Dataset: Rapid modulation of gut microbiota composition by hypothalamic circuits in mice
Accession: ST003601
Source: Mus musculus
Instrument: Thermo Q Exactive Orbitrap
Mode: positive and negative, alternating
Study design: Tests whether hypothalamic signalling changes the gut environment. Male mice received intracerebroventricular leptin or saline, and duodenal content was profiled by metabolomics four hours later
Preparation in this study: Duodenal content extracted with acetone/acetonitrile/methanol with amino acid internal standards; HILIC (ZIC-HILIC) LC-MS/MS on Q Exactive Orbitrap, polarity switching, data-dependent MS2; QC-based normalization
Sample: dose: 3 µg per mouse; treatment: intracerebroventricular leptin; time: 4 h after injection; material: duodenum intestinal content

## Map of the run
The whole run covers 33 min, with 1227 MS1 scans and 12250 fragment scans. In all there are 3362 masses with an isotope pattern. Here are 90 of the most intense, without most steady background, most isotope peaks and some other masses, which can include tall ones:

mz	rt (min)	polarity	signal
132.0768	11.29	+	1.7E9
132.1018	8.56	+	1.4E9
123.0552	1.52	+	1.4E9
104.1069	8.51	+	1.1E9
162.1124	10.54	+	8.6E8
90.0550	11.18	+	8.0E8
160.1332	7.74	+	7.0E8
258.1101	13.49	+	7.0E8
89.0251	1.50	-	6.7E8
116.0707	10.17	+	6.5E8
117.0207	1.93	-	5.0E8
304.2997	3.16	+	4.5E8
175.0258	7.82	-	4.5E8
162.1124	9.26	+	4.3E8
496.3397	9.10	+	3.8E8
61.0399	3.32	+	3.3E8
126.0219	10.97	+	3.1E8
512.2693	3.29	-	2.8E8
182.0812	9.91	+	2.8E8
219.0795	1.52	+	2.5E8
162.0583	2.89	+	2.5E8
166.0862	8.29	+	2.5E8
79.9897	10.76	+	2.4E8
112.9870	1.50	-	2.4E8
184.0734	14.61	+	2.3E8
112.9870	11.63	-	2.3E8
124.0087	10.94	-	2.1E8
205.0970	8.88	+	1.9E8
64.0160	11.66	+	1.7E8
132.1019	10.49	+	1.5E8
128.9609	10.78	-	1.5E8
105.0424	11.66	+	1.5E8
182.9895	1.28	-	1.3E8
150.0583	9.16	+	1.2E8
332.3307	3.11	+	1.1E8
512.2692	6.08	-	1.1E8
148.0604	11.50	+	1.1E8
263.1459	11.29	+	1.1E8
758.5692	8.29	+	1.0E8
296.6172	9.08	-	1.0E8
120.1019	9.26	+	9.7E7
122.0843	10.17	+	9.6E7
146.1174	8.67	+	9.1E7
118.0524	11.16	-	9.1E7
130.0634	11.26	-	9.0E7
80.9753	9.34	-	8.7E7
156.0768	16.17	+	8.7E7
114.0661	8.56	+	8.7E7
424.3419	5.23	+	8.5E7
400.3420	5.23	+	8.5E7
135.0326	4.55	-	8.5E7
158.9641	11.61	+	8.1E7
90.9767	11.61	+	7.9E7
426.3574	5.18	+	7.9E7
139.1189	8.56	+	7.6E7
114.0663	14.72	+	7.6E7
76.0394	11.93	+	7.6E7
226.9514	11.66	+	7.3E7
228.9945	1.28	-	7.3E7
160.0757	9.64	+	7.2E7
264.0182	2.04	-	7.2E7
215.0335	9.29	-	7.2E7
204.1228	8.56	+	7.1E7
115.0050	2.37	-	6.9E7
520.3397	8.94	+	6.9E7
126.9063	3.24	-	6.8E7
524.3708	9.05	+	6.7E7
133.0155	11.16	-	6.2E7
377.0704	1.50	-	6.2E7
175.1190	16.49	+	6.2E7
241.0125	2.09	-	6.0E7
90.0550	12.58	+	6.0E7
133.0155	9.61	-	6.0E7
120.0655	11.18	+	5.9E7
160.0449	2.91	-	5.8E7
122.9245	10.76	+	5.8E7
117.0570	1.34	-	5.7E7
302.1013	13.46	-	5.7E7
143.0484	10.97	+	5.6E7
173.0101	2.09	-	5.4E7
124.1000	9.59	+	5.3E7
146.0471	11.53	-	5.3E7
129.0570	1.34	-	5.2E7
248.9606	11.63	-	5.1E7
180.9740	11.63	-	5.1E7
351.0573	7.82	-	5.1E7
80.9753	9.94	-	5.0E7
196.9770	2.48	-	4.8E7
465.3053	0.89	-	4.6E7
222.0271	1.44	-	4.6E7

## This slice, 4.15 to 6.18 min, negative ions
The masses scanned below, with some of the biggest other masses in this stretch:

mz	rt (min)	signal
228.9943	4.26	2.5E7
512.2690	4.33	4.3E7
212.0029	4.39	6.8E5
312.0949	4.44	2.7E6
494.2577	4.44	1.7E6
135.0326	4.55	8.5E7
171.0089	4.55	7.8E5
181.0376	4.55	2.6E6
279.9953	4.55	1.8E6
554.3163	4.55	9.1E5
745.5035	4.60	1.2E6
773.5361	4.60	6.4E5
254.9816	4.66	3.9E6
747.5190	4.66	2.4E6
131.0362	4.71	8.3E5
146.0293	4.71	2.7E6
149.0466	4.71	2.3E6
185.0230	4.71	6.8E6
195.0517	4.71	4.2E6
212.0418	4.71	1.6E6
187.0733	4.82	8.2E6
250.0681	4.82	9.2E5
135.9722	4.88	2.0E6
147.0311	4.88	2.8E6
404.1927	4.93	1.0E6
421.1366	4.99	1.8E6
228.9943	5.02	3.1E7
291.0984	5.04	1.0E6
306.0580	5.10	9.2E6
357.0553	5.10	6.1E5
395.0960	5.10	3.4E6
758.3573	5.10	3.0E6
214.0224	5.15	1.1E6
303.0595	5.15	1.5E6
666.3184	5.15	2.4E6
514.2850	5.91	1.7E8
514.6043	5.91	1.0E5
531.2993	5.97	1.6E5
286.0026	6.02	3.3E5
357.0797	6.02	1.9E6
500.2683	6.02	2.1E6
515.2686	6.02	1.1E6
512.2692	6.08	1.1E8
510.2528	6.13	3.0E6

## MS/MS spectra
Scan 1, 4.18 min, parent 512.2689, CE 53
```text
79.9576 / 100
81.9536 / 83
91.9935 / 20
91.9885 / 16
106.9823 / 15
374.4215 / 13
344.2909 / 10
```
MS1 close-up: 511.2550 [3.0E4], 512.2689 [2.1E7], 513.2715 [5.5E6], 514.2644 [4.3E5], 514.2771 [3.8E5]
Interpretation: Best ion formula, uncertain: C26H42NO7S-. A better scan would help confirm this.

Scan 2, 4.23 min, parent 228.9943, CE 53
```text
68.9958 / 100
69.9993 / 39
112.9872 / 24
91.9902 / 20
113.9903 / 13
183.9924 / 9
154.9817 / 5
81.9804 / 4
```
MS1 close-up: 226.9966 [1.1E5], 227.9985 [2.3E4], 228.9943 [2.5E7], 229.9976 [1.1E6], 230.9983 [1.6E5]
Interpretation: Composition C4H3F6O4-; not identified further. Class: Organooxygen compounds. A better scan would help confirm this.
Peak formulas, by exact mass: 68.9958 = CF3- (C3H3F3O4 lost)

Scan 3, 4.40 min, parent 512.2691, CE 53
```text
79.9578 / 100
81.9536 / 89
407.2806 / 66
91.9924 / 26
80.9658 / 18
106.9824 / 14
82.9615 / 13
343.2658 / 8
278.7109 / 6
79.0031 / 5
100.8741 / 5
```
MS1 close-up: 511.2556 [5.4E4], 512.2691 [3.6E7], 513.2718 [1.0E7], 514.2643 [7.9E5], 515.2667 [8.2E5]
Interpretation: Best ion formula, uncertain: C26H42NO7S-.
Structure candidates for C26H43NO7S [M-H]-, most likely first: CC(CCC(=O)O)C1CCC2C3C(O)CC4CC(OC(=O)NS(C)=O)CCC4(C)C3CC(O)C12C (in silico), p=0.13; none of these, p=0.87
Peak formulas, by exact mass: 407.2806 = C24H39O5- (C2H3NO2S lost); 80.9658 = HO3S-

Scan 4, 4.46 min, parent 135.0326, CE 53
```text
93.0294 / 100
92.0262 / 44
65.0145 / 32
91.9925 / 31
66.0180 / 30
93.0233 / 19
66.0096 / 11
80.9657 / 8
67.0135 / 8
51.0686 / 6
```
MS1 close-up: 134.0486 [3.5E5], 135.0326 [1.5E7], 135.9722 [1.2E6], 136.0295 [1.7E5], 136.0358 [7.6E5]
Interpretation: Best ion formula, uncertain: C5H3N4O-. Much of the strong signal is not assigned to this ion.

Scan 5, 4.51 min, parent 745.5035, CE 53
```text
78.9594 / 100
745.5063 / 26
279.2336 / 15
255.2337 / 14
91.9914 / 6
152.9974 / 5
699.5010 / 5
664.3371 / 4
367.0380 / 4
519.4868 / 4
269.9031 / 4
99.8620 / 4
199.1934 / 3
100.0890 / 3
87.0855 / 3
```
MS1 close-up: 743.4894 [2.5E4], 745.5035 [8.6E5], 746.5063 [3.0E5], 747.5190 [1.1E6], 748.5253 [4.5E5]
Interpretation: Tentative formulas, best first: C41H70N4O6P-, score 0.11.

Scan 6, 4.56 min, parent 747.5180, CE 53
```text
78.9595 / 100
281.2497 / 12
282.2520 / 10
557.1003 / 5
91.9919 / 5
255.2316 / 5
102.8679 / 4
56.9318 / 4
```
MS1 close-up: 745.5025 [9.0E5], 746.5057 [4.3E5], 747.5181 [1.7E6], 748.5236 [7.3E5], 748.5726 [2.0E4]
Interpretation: Probably PA 36:1, C39H75O8P, as [M+HCOO]-. A better scan would help confirm this.
Peak formulas, by exact mass: 281.2497 = C18H33O2-; 78.9595 = O3P-

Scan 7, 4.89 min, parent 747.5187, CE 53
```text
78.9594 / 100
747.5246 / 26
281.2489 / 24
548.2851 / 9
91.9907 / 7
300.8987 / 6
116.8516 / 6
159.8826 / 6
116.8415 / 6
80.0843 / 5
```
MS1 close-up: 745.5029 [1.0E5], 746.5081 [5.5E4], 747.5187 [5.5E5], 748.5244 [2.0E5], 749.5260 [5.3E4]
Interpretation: Tentative formulas, best first: C40H76O10P-, score 0.87. If right, neutral C40H77O10P, [M-H]-. If C40H76O10P-: peaks explained: 281.2489 C18H33O2-, 78.9594 O3P-.

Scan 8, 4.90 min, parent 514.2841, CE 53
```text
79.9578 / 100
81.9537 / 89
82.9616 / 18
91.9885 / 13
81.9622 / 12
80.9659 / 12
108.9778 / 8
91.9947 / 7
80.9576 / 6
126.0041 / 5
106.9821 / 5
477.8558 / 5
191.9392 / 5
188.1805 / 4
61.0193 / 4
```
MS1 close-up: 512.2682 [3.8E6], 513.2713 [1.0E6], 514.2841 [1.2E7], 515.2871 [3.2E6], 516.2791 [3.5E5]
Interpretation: [M-H]- of C26H45NO7S; probably Taurocholic acid, CC(CCC(=O)NCCS(=O)(=O)O)C1CCC2C3C(O)CC4CC(O)CCC4(C)C3CC(O)C12C or a near isomer. Much of the strong signal is not assigned to this ion.

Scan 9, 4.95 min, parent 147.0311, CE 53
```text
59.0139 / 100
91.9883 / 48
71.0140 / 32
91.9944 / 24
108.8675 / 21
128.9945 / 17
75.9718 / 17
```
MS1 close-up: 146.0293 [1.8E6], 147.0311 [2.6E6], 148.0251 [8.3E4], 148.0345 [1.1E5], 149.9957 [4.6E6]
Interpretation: By mass alone: 71.0140 C3H3O2-, 59.0139 C2H3O2-.

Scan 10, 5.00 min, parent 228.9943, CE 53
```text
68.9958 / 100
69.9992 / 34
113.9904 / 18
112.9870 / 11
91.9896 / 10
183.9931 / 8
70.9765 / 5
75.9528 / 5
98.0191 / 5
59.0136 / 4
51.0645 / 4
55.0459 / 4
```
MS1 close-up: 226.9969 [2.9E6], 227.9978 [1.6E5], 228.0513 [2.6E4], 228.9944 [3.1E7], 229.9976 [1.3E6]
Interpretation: Composition C4H3F6O4-; not identified further. Class: Organooxygen compounds. A better scan would help confirm this.
Peak formulas, by exact mass: 68.9958 = CF3- (C3H3F3O4 lost); 59.0136 = C2H3O2- (C2F6O2 lost)

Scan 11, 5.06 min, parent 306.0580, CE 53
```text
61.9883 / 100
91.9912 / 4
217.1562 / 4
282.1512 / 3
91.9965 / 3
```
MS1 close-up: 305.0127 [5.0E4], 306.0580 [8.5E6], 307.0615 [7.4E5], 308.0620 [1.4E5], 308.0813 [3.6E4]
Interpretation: Tentative formulas, best first: C15H10F2NO4-, score 0.17.

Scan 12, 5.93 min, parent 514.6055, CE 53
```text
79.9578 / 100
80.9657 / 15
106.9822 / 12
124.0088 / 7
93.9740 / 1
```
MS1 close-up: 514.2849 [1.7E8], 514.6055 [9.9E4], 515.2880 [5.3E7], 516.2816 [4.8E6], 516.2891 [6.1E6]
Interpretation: Reads as inorganic or metal-containing ion. The spectrum may be mixed.

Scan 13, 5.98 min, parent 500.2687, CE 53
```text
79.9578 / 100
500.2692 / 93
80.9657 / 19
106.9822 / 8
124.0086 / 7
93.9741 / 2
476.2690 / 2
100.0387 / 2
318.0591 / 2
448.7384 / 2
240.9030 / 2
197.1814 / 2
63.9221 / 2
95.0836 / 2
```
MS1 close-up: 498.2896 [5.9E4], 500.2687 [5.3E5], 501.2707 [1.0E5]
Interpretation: C25H42NO7S-; most likely C25H43NO7S as [M-H]-. No structure assigned. A better scan would help confirm this.
Structure candidates for C25H43NO7S [M-H]-, most likely first: CC(CC(=O)NCCS(=O)(=O)O)C1CCC2C3C(O)CC4CC(O)CCC4(C)C3CC(O)C12C, p=0.20; CC12CCC(O)CC1CC(O)C1C2CC(O)C2(C)C(CCCC(=O)NCCS(=O)(=O)O)CCC12, p=0.05; COC(=O)CCC(C)C1CCC2C3C(NS(=O)(=O)O)CC4CC(O)CCC4(C)C3CC(O)C12C, p=0.04; CC(CCC(=O)NCS(=O)(=O)O)C1CCC2C3C(O)CC4CC(O)CCC4(C)C3CC(O)C12C, p=0.04; none of these, p=0.67
Peak formulas, by exact mass: 500.2692 = precursor; 80.9657 = HO3S-

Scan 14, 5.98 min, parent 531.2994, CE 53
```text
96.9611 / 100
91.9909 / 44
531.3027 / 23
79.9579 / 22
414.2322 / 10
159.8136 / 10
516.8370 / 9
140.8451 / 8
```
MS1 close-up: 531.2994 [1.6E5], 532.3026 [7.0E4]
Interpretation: C27H47O8S-; most likely C27H48O8S as [M-H]-. No structure assigned. Class: Steroids and steroid derivatives.
Structure candidates for C27H48O8S [M-H]-, most likely first: CC(C)C(O)CCC(C)C1CC(OS(=O)(=O)O)C2C3CC(O)C4(O)CC(O)CCC4(C)C3CCC12C, p=0.12; 5b-Cyprinol sulfate, CC(CCCC(CO)COS(=O)(=O)O)C1CCC2C3C(O)CC4CC(O)CCC4(C)C3CC(O)C12C, p=0.08; CC(C)CCCC(C)C1C(OS(=O)(=O)O)C(O)C2C3CC(O)C4(O)CC(O)CCC4(C)C3CCC21C, p=0.05; CC(CCCC(CO)COS(=O)(=O)O)C1CCC2C3C(O)CC4CC(O)CCC4(C)C3C(O)CC12C, p=0.04; CC(C)C(CCC(C)C1CC(O)C2C3CC(O)C4(O)CC(O)CCC4(C)C3CCC12C)OS(=O)(=O)O, p=0.03; none of these, p=0.68
Peak formulas, by exact mass: 531.3027 = precursor; 96.9611 = HO4S-

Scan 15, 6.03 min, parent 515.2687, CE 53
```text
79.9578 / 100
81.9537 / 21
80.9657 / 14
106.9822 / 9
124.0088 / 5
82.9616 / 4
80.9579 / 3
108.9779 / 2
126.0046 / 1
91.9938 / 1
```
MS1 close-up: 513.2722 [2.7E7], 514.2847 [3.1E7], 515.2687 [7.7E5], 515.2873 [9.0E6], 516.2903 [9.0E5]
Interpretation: Best ion formula, uncertain: C26H43O8S-. Class: Steroids and steroid derivatives. The spectrum may be mixed.
Structure candidates for C26H44O8S [M-H]-, most likely first: CC(CCC(=O)OCCS(=O)(=O)O)C1CCC2C3C(O)CC4CC(O)CCC4(C)C3CC(O)C12C, p=0.22; CC(CCC(=O)OCCS(=O)(=O)O)C1CCC2C3C(O)C(O)C4CC(O)CCC4(C)C3CCC12C (in silico), p=0.03; none of these, p=0.75
Peak formulas, by exact mass: 80.9657 = HO3S-

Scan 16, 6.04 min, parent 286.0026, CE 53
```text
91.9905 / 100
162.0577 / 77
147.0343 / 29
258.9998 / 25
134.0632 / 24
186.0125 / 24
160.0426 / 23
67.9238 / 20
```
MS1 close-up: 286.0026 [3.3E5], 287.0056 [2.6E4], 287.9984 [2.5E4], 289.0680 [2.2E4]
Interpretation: Best ion formula, uncertain: C10H8NO7S-. A better scan would help confirm this. Much of the strong signal is not assigned to this ion.

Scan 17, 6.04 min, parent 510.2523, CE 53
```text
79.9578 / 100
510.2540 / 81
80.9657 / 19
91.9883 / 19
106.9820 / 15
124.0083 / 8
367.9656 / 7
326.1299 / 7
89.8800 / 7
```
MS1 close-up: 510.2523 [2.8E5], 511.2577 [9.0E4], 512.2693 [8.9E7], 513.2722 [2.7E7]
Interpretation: Best ion formula, uncertain: C26H40NO7S-. Class: Steroids and steroid derivatives.
Peak formulas, by exact mass: 510.2540 = precursor; 124.0083 = C2H6NO3S-; 80.9657 = HO3S-

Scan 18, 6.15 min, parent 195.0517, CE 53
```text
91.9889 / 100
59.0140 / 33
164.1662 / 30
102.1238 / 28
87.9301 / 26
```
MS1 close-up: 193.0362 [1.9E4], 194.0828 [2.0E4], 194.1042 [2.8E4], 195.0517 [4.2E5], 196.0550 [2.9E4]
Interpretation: Best ion formula, uncertain: C6H11O7-. A better scan would help confirm this.

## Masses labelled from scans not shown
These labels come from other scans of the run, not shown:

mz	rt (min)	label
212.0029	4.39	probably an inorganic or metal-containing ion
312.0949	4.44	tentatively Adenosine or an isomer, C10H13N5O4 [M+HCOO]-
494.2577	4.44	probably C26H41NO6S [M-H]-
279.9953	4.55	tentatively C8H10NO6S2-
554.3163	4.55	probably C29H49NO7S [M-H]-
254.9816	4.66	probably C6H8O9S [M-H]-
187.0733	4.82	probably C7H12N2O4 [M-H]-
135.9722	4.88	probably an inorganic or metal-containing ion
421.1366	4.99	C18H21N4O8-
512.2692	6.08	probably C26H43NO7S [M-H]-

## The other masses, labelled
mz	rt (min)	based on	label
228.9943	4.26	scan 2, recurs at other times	probably C4H3F6O4- (perhaps background, or a peak's tail)
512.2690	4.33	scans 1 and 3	tentatively C26H42NO7S-
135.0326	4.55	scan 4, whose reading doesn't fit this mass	unknown
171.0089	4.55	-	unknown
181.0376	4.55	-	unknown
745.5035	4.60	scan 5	unknown
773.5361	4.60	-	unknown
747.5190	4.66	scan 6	likely PA 36:1, C39H75O8P [M+HCOO]-
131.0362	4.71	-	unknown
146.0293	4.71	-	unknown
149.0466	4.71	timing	probably [M-H]- of the molecule that gives 195.0517 (tentatively C5H10O5)
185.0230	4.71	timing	probably [M+Cl]- of the molecule that gives 195.0517 (tentatively C5H10O5)
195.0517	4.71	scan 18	tentatively C6H11O7-, which with 149.0466, 185.0230 and 212.0418 fits [M+HCOO]- of C5H10O5
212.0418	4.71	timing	probably [M+NO3]- of the molecule that gives 195.0517 (tentatively C5H10O5)
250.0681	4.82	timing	probably [M+NO3]- of the molecule that gives 187.0733 (C7H12N2O4)
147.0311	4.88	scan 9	unknown
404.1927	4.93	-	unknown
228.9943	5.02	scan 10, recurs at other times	probably C4H3F6O4- (perhaps background, or a peak's tail)
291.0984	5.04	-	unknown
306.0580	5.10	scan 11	unknown
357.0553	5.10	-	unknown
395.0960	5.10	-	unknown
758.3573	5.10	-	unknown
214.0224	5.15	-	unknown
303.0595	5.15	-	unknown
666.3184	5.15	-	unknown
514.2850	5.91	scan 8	likely Taurocholic acid or an isomer, C26H45NO7S [M-H]- (the spectrum may be mixed)
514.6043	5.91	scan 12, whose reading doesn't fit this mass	unknown
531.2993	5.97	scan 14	probably C27H48O8S [M-H]-
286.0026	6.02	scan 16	tentatively C10H8NO7S- (the spectrum may be mixed)
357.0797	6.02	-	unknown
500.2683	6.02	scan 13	probably C25H43NO7S [M-H]-
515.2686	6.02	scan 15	tentatively C26H43O8S- (the spectrum may be mixed)
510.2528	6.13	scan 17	tentatively C26H40NO7S-

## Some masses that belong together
- At 4.71 min, 4 masses probably come from one molecule, C5H10O5: 195.0517 [M+HCOO]-, 149.0466 [M-H]-, 185.0230 [M+Cl]- and 212.0418 [M+NO3]-.
- At 4.82 min, 2 masses probably come from one molecule, C7H12N2O4: 187.0733 [M-H]- and 250.0681 [M+NO3]-.